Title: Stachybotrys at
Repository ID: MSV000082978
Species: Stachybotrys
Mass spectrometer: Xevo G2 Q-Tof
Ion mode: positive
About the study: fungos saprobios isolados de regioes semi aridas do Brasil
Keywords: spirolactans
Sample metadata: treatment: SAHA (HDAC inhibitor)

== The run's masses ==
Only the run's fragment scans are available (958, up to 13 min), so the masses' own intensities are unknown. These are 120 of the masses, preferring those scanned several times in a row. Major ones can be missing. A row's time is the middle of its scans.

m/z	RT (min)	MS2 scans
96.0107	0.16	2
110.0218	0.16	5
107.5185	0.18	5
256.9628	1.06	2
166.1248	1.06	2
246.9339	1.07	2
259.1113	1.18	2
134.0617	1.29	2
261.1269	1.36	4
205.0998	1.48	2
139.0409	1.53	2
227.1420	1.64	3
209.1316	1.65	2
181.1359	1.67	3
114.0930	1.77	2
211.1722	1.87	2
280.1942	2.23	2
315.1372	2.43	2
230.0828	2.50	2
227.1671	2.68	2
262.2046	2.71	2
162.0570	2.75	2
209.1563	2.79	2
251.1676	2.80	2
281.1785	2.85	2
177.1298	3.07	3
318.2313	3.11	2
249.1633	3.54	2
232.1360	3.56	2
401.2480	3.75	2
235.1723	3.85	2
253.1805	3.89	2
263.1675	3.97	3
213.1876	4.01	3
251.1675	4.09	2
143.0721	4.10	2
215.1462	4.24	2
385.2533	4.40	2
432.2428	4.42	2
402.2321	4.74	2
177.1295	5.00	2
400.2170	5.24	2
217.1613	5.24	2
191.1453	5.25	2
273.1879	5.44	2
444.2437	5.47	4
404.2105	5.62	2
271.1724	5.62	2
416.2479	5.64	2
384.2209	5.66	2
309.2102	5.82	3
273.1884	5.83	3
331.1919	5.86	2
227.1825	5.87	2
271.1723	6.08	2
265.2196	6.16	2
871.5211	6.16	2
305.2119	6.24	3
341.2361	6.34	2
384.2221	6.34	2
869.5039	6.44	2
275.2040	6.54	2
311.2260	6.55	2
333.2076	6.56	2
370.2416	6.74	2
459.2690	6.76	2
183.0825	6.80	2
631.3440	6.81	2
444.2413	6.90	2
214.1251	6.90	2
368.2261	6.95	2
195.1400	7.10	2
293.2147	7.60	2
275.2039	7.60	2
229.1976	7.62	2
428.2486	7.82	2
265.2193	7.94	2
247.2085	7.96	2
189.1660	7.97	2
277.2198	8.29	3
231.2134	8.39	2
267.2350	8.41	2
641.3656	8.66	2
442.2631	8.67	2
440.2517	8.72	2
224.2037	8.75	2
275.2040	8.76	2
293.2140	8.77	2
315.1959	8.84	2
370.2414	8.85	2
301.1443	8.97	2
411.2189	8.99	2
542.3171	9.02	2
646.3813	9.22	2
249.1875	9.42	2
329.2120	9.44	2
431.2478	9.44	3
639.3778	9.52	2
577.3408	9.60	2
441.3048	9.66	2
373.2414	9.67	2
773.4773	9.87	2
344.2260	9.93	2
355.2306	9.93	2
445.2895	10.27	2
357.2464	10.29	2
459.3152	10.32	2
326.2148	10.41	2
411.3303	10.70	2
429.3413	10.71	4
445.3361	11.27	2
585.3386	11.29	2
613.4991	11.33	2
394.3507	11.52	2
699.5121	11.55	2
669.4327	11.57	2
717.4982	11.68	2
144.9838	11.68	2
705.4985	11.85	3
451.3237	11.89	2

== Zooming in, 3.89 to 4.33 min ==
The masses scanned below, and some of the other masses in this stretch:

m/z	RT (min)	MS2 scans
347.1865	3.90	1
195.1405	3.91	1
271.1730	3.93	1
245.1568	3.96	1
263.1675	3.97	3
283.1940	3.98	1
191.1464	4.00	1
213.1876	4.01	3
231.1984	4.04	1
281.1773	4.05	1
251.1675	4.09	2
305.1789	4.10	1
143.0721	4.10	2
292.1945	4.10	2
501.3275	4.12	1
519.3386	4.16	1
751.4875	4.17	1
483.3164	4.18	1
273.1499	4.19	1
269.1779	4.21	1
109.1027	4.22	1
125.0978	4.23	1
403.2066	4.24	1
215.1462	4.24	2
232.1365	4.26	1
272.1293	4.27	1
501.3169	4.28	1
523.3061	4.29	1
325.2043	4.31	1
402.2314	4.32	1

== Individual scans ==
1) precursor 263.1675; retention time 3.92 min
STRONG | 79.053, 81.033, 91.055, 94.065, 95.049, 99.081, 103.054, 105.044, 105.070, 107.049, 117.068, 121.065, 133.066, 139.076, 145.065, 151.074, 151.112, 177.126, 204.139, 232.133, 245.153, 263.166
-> Ion formula probably C16H23O3+.
Peak formulas, by exact mass:
- 79.053 = C6H7+ (C10H16O3 lost)
- 81.033 = C5H5O+ (C11H18O2 lost)
- 91.055 = C7H7+ (C9H16O3 lost)
- 95.049 = C6H7O+ (C10H16O2 lost)
- 99.081 = C6H11O+ (C10H12O2 lost)
- 103.054 = C8H7+ (C8H16O3 lost)
- 105.070 = C8H9+ (C8H14O3 lost)
- 107.049 = C7H7O+ (C9H16O2 lost)
- 121.065 = C8H9O+ (C8H14O2 lost)
- 139.076 = C8H11O2+ (C8H12O lost)
- 145.065 = C10H9O+ (C6H14O2 lost)
- 151.074 = C9H11O2+ (C7H12O lost)
- 151.112 = C10H15O+ (C6H8O2 lost)
- 177.126 = C12H17O+ (C4H6O2 lost)
- 245.153 = C16H21O2+ (H2O lost)
- 263.166 = C16H23O3+ (precursor)

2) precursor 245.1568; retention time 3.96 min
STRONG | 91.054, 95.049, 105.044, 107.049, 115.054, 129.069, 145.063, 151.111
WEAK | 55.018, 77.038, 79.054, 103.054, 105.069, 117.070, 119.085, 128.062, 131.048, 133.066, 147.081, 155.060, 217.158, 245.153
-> Ion formula probably C16H21O2+.
Peak formulas, by exact mass:
- 55.018 = C3H3O+ (C13H18O lost)
- 77.038 = C6H5+ (C10H16O2 lost)
- 79.054 = C6H7+ (C10H14O2 lost)
- 91.054 = C7H7+ (C9H14O2 lost)
- 95.049 = C6H7O+ (C10H14O lost)
- 103.054 = C8H7+ (C8H14O2 lost)
- 105.069 = C8H9+ (C8H12O2 lost)
- 107.049 = C7H7O+ (C9H14O lost)
- 115.054 = C9H7+ (C7H14O2 lost)
- 117.070 = C9H9+ (C7H12O2 lost)
- 119.085 = C9H11+ (C7H10O2 lost)
- 128.062 = C10H8+•
- 129.069 = C10H9+ (C6H12O2 lost)
- 131.048 = C9H7O+ (C7H14O lost)
- 151.111 = C10H15O+ (C6H6O lost)
- 217.158 = C15H21O+ (CO lost)
- 245.153 = C16H21O2+ (precursor)

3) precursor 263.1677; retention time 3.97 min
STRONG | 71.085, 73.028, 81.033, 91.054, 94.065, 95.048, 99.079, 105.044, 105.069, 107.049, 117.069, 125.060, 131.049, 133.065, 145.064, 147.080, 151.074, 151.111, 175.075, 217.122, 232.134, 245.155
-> Composition C16H23O3+; not identified further.
Peak formulas, by exact mass:
- 71.085 = C5H11+ (C11H12O3 lost)
- 73.028 = C3H5O2+ (C13H18O lost)
- 81.033 = C5H5O+ (C11H18O2 lost)
- 91.054 = C7H7+ (C9H16O3 lost)
- 95.048 = C6H7O+ (C10H16O2 lost)
- 99.079 = C6H11O+ (C10H12O2 lost)
- 105.069 = C8H9+ (C8H14O3 lost)
- 107.049 = C7H7O+ (C9H16O2 lost)
- 117.069 = C9H9+ (C7H14O3 lost)
- 125.060 = C7H9O2+ (C9H14O lost)
- 131.049 = C9H7O+ (C7H16O2 lost)
- 133.065 = C9H9O+ (C7H14O2 lost)
- 145.064 = C10H9O+ (C6H14O2 lost)
- 147.080 = C10H11O+ (C6H12O2 lost)
- 151.111 = C10H15O+ (C6H8O2 lost)
- 175.075 = C11H11O2+ (C5H12O lost)
- 217.122 = C14H17O2+ (C2H6O lost)
- 245.155 = C16H21O2+ (H2O lost)

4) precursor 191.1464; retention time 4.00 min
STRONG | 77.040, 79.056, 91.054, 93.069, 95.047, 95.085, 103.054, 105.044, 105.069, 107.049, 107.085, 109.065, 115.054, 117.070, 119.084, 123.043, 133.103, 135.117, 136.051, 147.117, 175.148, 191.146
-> No annotation.

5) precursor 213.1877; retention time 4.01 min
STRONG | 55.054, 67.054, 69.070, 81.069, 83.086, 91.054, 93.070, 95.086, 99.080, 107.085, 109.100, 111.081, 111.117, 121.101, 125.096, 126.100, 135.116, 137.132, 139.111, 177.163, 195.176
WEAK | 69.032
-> Composition C13H25O2+; not identified further.
Peak formulas, by exact mass:
- 55.054 = C4H7+ (C9H18O2 lost)
- 67.054 = C5H7+ (C8H18O2 lost)
- 69.032 = C4H5O+ (C9H20O lost)
- 69.070 = C5H9+ (C8H16O2 lost)
- 81.069 = C6H9+ (C7H16O2 lost)
- 83.086 = C6H11+ (C7H14O2 lost)
- 91.054 = C7H7+
- 93.070 = C7H9+
- 95.086 = C7H11+ (C6H14O2 lost)
- 99.080 = C6H11O+ (C7H14O lost)
- 107.085 = C8H11+
- 109.100 = C8H13+ (C5H12O2 lost)
- 111.081 = C7H11O+ (C6H14O lost)
- 111.117 = C8H15+ (C5H10O2 lost)
- 125.096 = C8H13O+ (C5H12O lost)
- 135.116 = C10H15+
- 137.132 = C10H17+ (C3H8O2 lost)
- 139.111 = C9H15O+ (C4H10O lost)
- 177.163 = C13H21+ (2 H2O lost)
Structure candidates, most likely first:
- 13-Hydroxytridecanoic acid, O=C(O)CCCCCCCCCCCCO as [M+H-H2O]+ 4%
- delta-Tridecalactone, CCCCCCCCC1CCCC(=O)O1 as [M+H]+ 4%
- 8-hydroxytridecanoic acid, CCCCCC(O)CCCCCCC(=O)O as [M+H-H2O]+ 3%
- something else 89%

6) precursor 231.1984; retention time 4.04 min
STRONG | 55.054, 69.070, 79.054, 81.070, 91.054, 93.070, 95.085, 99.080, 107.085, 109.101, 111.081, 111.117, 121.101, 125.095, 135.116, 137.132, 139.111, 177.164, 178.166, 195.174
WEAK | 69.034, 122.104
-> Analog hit: 12-Hydroxy lauric acid | O=C(O)CCCCCCCCCCCO | [M+H]+ | delta +14.0157 | +CH2. So [M+H]+ of C13H26O3. Treat the relationship as a lead only.
Peak formulas, by exact mass:
- 55.054 = C4H7+ (C9H20O3 lost)
- 69.070 = C5H9+ (C8H18O3 lost)
- 79.054 = C6H7+
- 81.070 = C6H9+
- 91.054 = C7H7+
- 93.070 = C7H9+
- 95.085 = C7H11+
- 99.080 = C6H11O+ (C7H16O2 lost)
- 107.085 = C8H11+
- 109.101 = C8H13+
- 111.081 = C7H11O+
- 111.117 = C8H15+ (C5H12O3 lost)
- 125.095 = C8H13O+
- 135.116 = C10H15+
- 137.132 = C10H17+
- 177.164 = C13H21+ (3 H2O lost)
- 195.174 = C13H23O+ (2 H2O lost)

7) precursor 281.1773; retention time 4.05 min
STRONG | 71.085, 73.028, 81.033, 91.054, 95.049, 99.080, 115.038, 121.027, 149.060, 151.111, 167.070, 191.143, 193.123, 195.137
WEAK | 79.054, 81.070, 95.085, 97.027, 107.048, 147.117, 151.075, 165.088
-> C16H25O4+; most likely C16H24O4 as [M+H]+. No structure assigned.
Peak formulas, by exact mass:
- 71.085 = C5H11+
- 73.028 = C3H5O2+
- 79.054 = C6H7+
- 81.033 = C5H5O+
- 81.070 = C6H9+
- 91.054 = C7H7+ (C9H18O4 lost)
- 95.049 = C6H7O+ (C10H18O3 lost)
- 95.085 = C7H11+ (C9H14O4 lost)
- 99.080 = C6H11O+ (C10H14O3 lost)
- 107.048 = C7H7O+ (C9H18O3 lost)
- 115.038 = C5H7O3+ (C11H18O lost)
- 121.027 = C7H5O2+ (C9H20O2 lost)
- 147.117 = C11H15+ (C5H10O4 lost)
- 149.060 = C9H9O2+ (C7H16O2 lost)
- 151.075 = C9H11O2+ (C7H14O2 lost)
- 151.111 = C10H15O+ (C6H10O3 lost)
- 167.070 = C9H11O3+ (C7H14O lost)
- 191.143 = C13H19O+ (C3H6O3 lost)
- 193.123 = C12H17O2+ (C4H8O2 lost)
- 195.137 = C12H19O2+ (C4H6O2 lost)

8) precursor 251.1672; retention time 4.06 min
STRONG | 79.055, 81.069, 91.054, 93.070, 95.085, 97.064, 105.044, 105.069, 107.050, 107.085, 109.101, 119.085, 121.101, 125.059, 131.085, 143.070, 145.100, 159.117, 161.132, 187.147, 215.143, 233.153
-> Composition C15H23O3+; not identified further.
Peak formulas, by exact mass:
- 79.055 = C6H7+ (C9H16O3 lost)
- 81.069 = C6H9+ (C9H14O3 lost)
- 91.054 = C7H7+ (C8H16O3 lost)
- 93.070 = C7H9+ (C8H14O3 lost)
- 95.085 = C7H11+ (C8H12O3 lost)
- 97.064 = C6H9O+ (C9H14O2 lost)
- 105.069 = C8H9+ (C7H14O3 lost)
- 107.050 = C7H7O+ (C8H16O2 lost)
- 107.085 = C8H11+ (C7H12O3 lost)
- 109.101 = C8H13+ (C7H10O3 lost)
- 119.085 = C9H11+ (C6H12O3 lost)
- 125.059 = C7H9O2+ (C8H14O lost)
- 131.085 = C10H11+ (C5H12O3 lost)
- 143.070 = C7H11O3+ (C8H12 lost)
- 145.100 = C11H13+ (C4H10O3 lost)
- 159.117 = C12H15+ (C3H8O3 lost)
- 161.132 = C12H17+ (C3H6O3 lost)
- 187.147 = C14H19+ (CH2O2 + H2O lost)
- 215.143 = C15H19O+ (2 H2O lost)
- 233.153 = C15H21O2+ (H2O lost)

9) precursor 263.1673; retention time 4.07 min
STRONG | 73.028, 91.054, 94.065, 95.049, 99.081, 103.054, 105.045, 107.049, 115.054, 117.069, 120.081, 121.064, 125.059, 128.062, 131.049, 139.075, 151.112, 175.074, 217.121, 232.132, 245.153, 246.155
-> Losses from the precursor: H2O to 245.153, C2H6O to 217.121. Small ions: 99.081 C6H11O+, 73.028 C3H5O2+.

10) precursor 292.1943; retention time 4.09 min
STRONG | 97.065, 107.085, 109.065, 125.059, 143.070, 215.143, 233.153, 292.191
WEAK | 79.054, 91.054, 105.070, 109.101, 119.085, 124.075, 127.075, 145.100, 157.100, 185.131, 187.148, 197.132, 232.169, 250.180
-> Composition C17H26NO3+; not identified further.
Peak formulas, by exact mass:
- 79.054 = C6H7+
- 91.054 = C7H7+
- 97.065 = C6H9O+ (C11H17NO2 lost)
- 105.070 = C8H9+ (C9H17NO3 lost)
- 107.085 = C8H11+ (C9H15NO3 lost)
- 109.065 = C7H9O+ (C10H17NO2 lost)
- 109.101 = C8H13+ (C9H13NO3 lost)
- 119.085 = C9H11+ (C8H15NO3 lost)
- 124.075 = C7H10NO+ (C10H16O2 lost)
- 125.059 = C7H9O2+ (C10H17NO lost)
- 127.075 = C7H11O2+ (C10H15NO lost)
- 143.070 = C7H11O3+ (C10H15N lost)
- 145.100 = C11H13+ (C6H13NO3 lost)
- 157.100 = C12H13+ (C5H13NO3 lost)
- 185.131 = C14H17+ (C3H9NO3 lost)
- 187.148 = C14H19+ (C3H7NO3 lost)
- 197.132 = C15H17+
- 215.143 = C15H19O+ (C2H7NO2 lost)
- 232.169 = C15H22NO+ (C2H4O2 lost)
- 233.153 = C15H21O2+ (C2H5NO lost)
- 250.180 = C15H24NO2+ (C2H2O lost)
- 292.191 = C17H26NO3+ (precursor)

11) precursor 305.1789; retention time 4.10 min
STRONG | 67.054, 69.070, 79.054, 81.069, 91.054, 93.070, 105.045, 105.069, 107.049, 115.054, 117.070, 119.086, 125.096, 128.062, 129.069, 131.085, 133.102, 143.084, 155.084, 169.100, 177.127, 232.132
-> Ion formula probably C18H25O4+.
Peak formulas, by exact mass:
- 67.054 = C5H7+
- 69.070 = C5H9+
- 79.054 = C6H7+
- 81.069 = C6H9+
- 91.054 = C7H7+
- 93.070 = C7H9+
- 105.069 = C8H9+
- 107.049 = C7H7O+ (C11H18O3 lost)
- 115.054 = C9H7+ (C9H18O4 lost)
- 117.070 = C9H9+ (C9H16O4 lost)
- 119.086 = C9H11+ (C9H14O4 lost)
- 125.096 = C8H13O+ (C10H12O3 lost)
- 128.062 = C10H8+•
- 129.069 = C10H9+ (C8H16O4 lost)
- 131.085 = C10H11+ (C8H14O4 lost)
- 169.100 = C13H13+ (C5H12O4 lost)
- 177.127 = C12H17O+ (C6H8O3 lost)

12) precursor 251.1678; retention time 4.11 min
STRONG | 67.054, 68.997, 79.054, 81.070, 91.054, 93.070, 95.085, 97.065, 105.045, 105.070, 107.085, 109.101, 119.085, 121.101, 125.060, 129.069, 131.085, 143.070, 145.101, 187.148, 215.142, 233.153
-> Composition C15H23O3+; not identified further.
Peak formulas, by exact mass:
- 67.054 = C5H7+ (C10H16O3 lost)
- 68.997 = C3HO2+ (C12H22O lost)
- 79.054 = C6H7+ (C9H16O3 lost)
- 81.070 = C6H9+ (C9H14O3 lost)
- 91.054 = C7H7+ (C8H16O3 lost)
- 93.070 = C7H9+ (C8H14O3 lost)
- 95.085 = C7H11+ (C8H12O3 lost)
- 97.065 = C6H9O+ (C9H14O2 lost)
- 105.070 = C8H9+ (C7H14O3 lost)
- 107.085 = C8H11+ (C7H12O3 lost)
- 109.101 = C8H13+ (C7H10O3 lost)
- 119.085 = C9H11+ (C6H12O3 lost)
- 125.060 = C7H9O2+ (C8H14O lost)
- 129.069 = C10H9+
- 131.085 = C10H11+ (C5H12O3 lost)
- 143.070 = C7H11O3+ (C8H12 lost)
- 145.101 = C11H13+ (C4H10O3 lost)
- 187.148 = C14H19+ (CH2O2 + H2O lost)
- 215.142 = C15H19O+ (2 H2O lost)
- 233.153 = C15H21O2+ (H2O lost)

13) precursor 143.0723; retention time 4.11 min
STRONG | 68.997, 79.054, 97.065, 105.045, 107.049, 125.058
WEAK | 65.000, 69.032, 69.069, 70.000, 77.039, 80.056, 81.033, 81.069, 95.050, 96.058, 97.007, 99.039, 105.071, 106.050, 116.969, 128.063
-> Composition C7H11O3+; not identified further.
Peak formulas, by exact mass:
- 68.997 = C3HO2+ (C4H10O lost)
- 69.032 = C4H5O+ (C3H6O2 lost)
- 77.039 = C6H5+
- 79.054 = C6H7+ (CH2O2 + H2O lost)
- 81.033 = C5H5O+ (C2H6O2 lost)
- 81.069 = C6H9+ (CH2O3 lost)
- 95.050 = C6H7O+ (CH4O2 lost)
- 97.065 = C6H9O+ (CH2O2 lost)
- 107.049 = C7H7O+ (2 H2O lost)
- 125.058 = C7H9O2+ (H2O lost)

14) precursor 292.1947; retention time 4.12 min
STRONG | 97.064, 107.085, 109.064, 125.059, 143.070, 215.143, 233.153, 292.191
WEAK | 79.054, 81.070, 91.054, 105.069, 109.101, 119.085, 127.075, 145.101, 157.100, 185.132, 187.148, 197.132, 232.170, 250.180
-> Composition C17H26NO3+; not identified further.
Peak formulas, by exact mass:
- 79.054 = C6H7+
- 81.070 = C6H9+
- 91.054 = C7H7+
- 97.064 = C6H9O+ (C11H17NO2 lost)
- 105.069 = C8H9+ (C9H17NO3 lost)
- 107.085 = C8H11+ (C9H15NO3 lost)
- 109.064 = C7H9O+ (C10H17NO2 lost)
- 109.101 = C8H13+ (C9H13NO3 lost)
- 119.085 = C9H11+ (C8H15NO3 lost)
- 125.059 = C7H9O2+ (C10H17NO lost)
- 127.075 = C7H11O2+ (C10H15NO lost)
- 143.070 = C7H11O3+ (C10H15N lost)
- 145.101 = C11H13+ (C6H13NO3 lost)
- 157.100 = C12H13+ (C5H13NO3 lost)
- 185.132 = C14H17+ (C3H9NO3 lost)
- 187.148 = C14H19+ (C3H7NO3 lost)
- 197.132 = C15H17+
- 215.143 = C15H19O+ (C2H7NO2 lost)
- 232.170 = C15H22NO+ (C2H4O2 lost)
- 233.153 = C15H21O2+ (C2H5NO lost)
- 250.180 = C15H24NO2+ (C2H2O lost)
- 292.191 = C17H26NO3+ (precursor)

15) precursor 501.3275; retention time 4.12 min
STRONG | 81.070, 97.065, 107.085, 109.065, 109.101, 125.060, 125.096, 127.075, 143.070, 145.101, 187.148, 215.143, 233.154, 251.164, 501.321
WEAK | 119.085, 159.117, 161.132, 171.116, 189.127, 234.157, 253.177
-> Ion formula probably C30H45O6+.
Peak formulas, by exact mass:
- 81.070 = C6H9+
- 97.065 = C6H9O+
- 107.085 = C8H11+
- 109.065 = C7H9O+
- 109.101 = C8H13+
- 119.085 = C9H11+
- 125.060 = C7H9O2+
- 125.096 = C8H13O+
- 127.075 = C7H11O2+
- 143.070 = C7H11O3+
- 145.101 = C11H13+
- 159.117 = C12H15+
- 161.132 = C12H17+
- 171.116 = C13H15+
- 187.148 = C14H19+
- 189.127 = C13H17O+
- 215.143 = C15H19O+
- 233.154 = C15H21O2+
- 251.164 = C15H23O3+
- 501.321 = C30H45O6+ (precursor)

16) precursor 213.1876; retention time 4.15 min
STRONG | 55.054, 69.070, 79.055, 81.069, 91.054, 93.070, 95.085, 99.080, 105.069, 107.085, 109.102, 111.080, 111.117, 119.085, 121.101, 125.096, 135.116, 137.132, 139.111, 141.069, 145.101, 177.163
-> Comes out with scan 6, and the two masses fit one molecule, C13H26O3, as [M+H]+ there and [M+H-H2O]+ here. So this ion is probably C13H25O2+.
Peak formulas, by exact mass:
- 55.054 = C4H7+ (C9H18O2 lost)
- 69.070 = C5H9+ (C8H16O2 lost)
- 79.055 = C6H7+
- 81.069 = C6H9+ (C7H16O2 lost)
- 91.054 = C7H7+
- 93.070 = C7H9+
- 95.085 = C7H11+ (C6H14O2 lost)
- 99.080 = C6H11O+ (C7H14O lost)
- 105.069 = C8H9+
- 107.085 = C8H11+
- 109.102 = C8H13+ (C5H12O2 lost)
- 111.080 = C7H11O+ (C6H14O lost)
- 111.117 = C8H15+ (C5H10O2 lost)
- 125.096 = C8H13O+ (C5H12O lost)
- 135.116 = C10H15+
- 137.132 = C10H17+ (C3H8O2 lost)
- 139.111 = C9H15O+ (C4H10O lost)
- 177.163 = C13H21+ (2 H2O lost)

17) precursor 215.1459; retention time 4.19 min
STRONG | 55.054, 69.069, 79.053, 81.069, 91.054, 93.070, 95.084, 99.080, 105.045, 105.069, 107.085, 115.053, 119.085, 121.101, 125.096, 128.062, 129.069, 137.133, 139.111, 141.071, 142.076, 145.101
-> Composition C15H19O+; not identified further.
Peak formulas, by exact mass:
- 55.054 = C4H7+ (C11H12O lost)
- 69.069 = C5H9+ (C10H10O lost)
- 79.053 = C6H7+ (C9H12O lost)
- 81.069 = C6H9+ (C9H10O lost)
- 91.054 = C7H7+ (C8H12O lost)
- 93.070 = C7H9+ (C8H10O lost)
- 95.084 = C7H11+ (C8H8O lost)
- 99.080 = C6H11O+ (C9H8 lost)
- 105.069 = C8H9+ (C7H10O lost)
- 107.085 = C8H11+ (C7H8O lost)
- 115.053 = C9H7+ (C6H12O lost)
- 119.085 = C9H11+ (C6H8O lost)
- 125.096 = C8H13O+ (C7H6 lost)
- 128.062 = C10H8+•
- 129.069 = C10H9+ (C5H10O lost)
- 139.111 = C9H15O+ (C6H4 lost)
- 141.071 = C11H9+ (C4H10O lost)
- 145.101 = C11H13+ (C4H6O lost)

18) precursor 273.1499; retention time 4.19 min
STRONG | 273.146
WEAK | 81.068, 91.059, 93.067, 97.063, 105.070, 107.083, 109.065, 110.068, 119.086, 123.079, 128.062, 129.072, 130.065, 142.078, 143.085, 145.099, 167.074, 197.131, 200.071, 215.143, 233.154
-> Ion formula probably C15H22NaO3+. A better scan would help confirm this.
Peak formulas, by exact mass:
- 97.063 = C4H10NaO+ (C11H12O2 lost)
- 105.070 = C8H9+ (C7H13NaO3 lost)
- 109.065 = C7H9O+ (C8H13NaO2 lost)
- 119.086 = C9H11+ (C6H11NaO3 lost)
- 123.079 = C6H12NaO+ (C9H10O2 lost)
- 128.062 = C10H8+•
- 142.078 = C11H10+•
- 143.085 = C11H11+
- 197.131 = C15H17+
- 215.143 = C15H19O+
- 233.154 = C15H21O2+ (HNaO lost)
- 273.146 = C15H22NaO3+ (precursor)

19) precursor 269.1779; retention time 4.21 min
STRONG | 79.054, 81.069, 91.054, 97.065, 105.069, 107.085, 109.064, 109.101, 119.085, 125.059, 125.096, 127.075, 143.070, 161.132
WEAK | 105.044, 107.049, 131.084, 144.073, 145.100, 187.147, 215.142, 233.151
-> Composition C15H25O4+; not identified further.
Peak formulas, by exact mass:
- 79.054 = C6H7+ (C9H18O4 lost)
- 81.069 = C6H9+ (C9H16O4 lost)
- 91.054 = C7H7+ (C8H18O4 lost)
- 97.065 = C6H9O+ (C9H16O3 lost)
- 105.069 = C8H9+ (C7H16O4 lost)
- 107.049 = C7H7O+ (C8H18O3 lost)
- 107.085 = C8H11+ (C7H14O4 lost)
- 109.064 = C7H9O+ (C8H16O3 lost)
- 109.101 = C8H13+ (C7H12O4 lost)
- 119.085 = C9H11+ (C6H14O4 lost)
- 125.059 = C7H9O2+ (C8H16O2 lost)
- 125.096 = C8H13O+ (C7H12O3 lost)
- 127.075 = C7H11O2+ (C8H14O2 lost)
- 131.084 = C10H11+
- 143.070 = C7H11O3+ (C8H14O lost)
- 161.132 = C12H17+ (C3H8O4 lost)
- 187.147 = C14H19+
- 215.142 = C15H19O+ (3 H2O lost)

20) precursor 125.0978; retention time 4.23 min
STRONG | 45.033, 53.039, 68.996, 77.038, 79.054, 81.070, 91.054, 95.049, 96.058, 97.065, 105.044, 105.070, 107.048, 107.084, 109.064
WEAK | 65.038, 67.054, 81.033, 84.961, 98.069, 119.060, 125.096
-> Composition C8H13O+; not identified further.
Peak formulas, by exact mass:
- 45.033 = C2H5O+ (C6H8 lost)
- 53.039 = C4H5+ (C4H8O lost)
- 65.038 = C5H5+ (C3H8O lost)
- 67.054 = C5H7+ (C3H6O lost)
- 77.038 = C6H5+
- 79.054 = C6H7+ (C2H6O lost)
- 81.033 = C5H5O+ (C3H8 lost)
- 81.070 = C6H9+ (C2H4O lost)
- 91.054 = C7H7+
- 95.049 = C6H7O+ (C2H6 lost)
- 97.065 = C6H9O+ (C2H4 lost)
- 109.064 = C7H9O+ (CH4 lost)
- 125.096 = C8H13O+ (precursor)

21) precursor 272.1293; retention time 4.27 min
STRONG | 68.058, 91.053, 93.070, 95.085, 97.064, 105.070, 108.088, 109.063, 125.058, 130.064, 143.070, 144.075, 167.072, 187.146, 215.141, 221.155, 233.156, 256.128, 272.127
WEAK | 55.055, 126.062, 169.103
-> Small ions: 105.070 C8H9+, 95.085 C7H11+, 93.070 C7H9+, 55.055 C4H7+.

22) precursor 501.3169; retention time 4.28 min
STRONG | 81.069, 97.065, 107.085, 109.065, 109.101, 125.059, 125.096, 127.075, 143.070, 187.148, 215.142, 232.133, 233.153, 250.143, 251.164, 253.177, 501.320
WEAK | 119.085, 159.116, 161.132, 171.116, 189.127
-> Small ions: 161.132 C12H17+, 159.116 C12H15+, 119.085 C9H11+, 109.101 C8H13+, 107.085 C8H11+, 81.069 C6H9+.

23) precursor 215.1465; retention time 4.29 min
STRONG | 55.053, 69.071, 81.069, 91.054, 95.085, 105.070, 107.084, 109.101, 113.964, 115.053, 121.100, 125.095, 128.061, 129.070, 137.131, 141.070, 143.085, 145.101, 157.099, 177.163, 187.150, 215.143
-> Composition C15H19O+; not identified further.
Peak formulas, by exact mass:
- 69.071 = C5H9+ (C10H10O lost)
- 81.069 = C6H9+ (C9H10O lost)
- 91.054 = C7H7+ (C8H12O lost)
- 95.085 = C7H11+ (C8H8O lost)
- 105.070 = C8H9+ (C7H10O lost)
- 107.084 = C8H11+ (C7H8O lost)
- 109.101 = C8H13+ (C7H6O lost)
- 115.053 = C9H7+ (C6H12O lost)
- 125.095 = C8H13O+ (C7H6 lost)
- 128.061 = C10H8+•
- 129.070 = C10H9+ (C5H10O lost)
- 141.070 = C11H9+ (C4H10O lost)
- 143.085 = C11H11+ (C4H8O lost)
- 145.101 = C11H13+ (C4H6O lost)
- 215.143 = C15H19O+ (precursor)

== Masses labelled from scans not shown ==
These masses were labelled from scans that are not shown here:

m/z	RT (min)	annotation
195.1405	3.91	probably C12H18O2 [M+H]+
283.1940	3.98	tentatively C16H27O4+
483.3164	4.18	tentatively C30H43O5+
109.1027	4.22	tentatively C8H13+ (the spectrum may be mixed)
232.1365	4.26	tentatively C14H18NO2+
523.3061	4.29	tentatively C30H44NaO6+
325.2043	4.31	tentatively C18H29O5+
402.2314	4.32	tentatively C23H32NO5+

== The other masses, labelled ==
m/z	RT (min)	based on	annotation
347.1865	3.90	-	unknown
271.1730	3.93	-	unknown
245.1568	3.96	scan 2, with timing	probably [M+H-2H2O]+ of the molecule that gives 281.1773 (C16H24O4)
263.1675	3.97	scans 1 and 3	tentatively C16H23O3+
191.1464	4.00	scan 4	unknown
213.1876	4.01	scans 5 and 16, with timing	probably [M+H-H2O]+ of the molecule that gives 231.1984 (C13H26O3)
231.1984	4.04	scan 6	probably C13H26O3 [M+H]+
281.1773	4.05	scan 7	probably C16H24O4 [M+H]+
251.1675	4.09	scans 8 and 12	C15H23O3+
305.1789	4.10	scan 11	tentatively C18H25O4+
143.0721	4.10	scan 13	C7H11O3+
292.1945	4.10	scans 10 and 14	C17H26NO3+
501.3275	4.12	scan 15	tentatively C30H45O6+
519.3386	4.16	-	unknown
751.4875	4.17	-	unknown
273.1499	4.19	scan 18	tentatively C15H22NaO3+
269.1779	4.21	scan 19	C15H25O4+
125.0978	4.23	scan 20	C8H13O+
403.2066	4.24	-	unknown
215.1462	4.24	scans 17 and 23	C15H19O+
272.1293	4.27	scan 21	unknown
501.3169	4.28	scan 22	unknown

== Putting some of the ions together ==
- At 4.04 min, 2 masses probably come from one molecule, C13H26O3: 231.1984 [M+H]+ and 213.1876 [M+H-H2O]+.
- At 4.05 min, 2 masses probably come from one molecule, C16H24O4: 281.1773 [M+H]+ and 245.1568 [M+H-2H2O]+.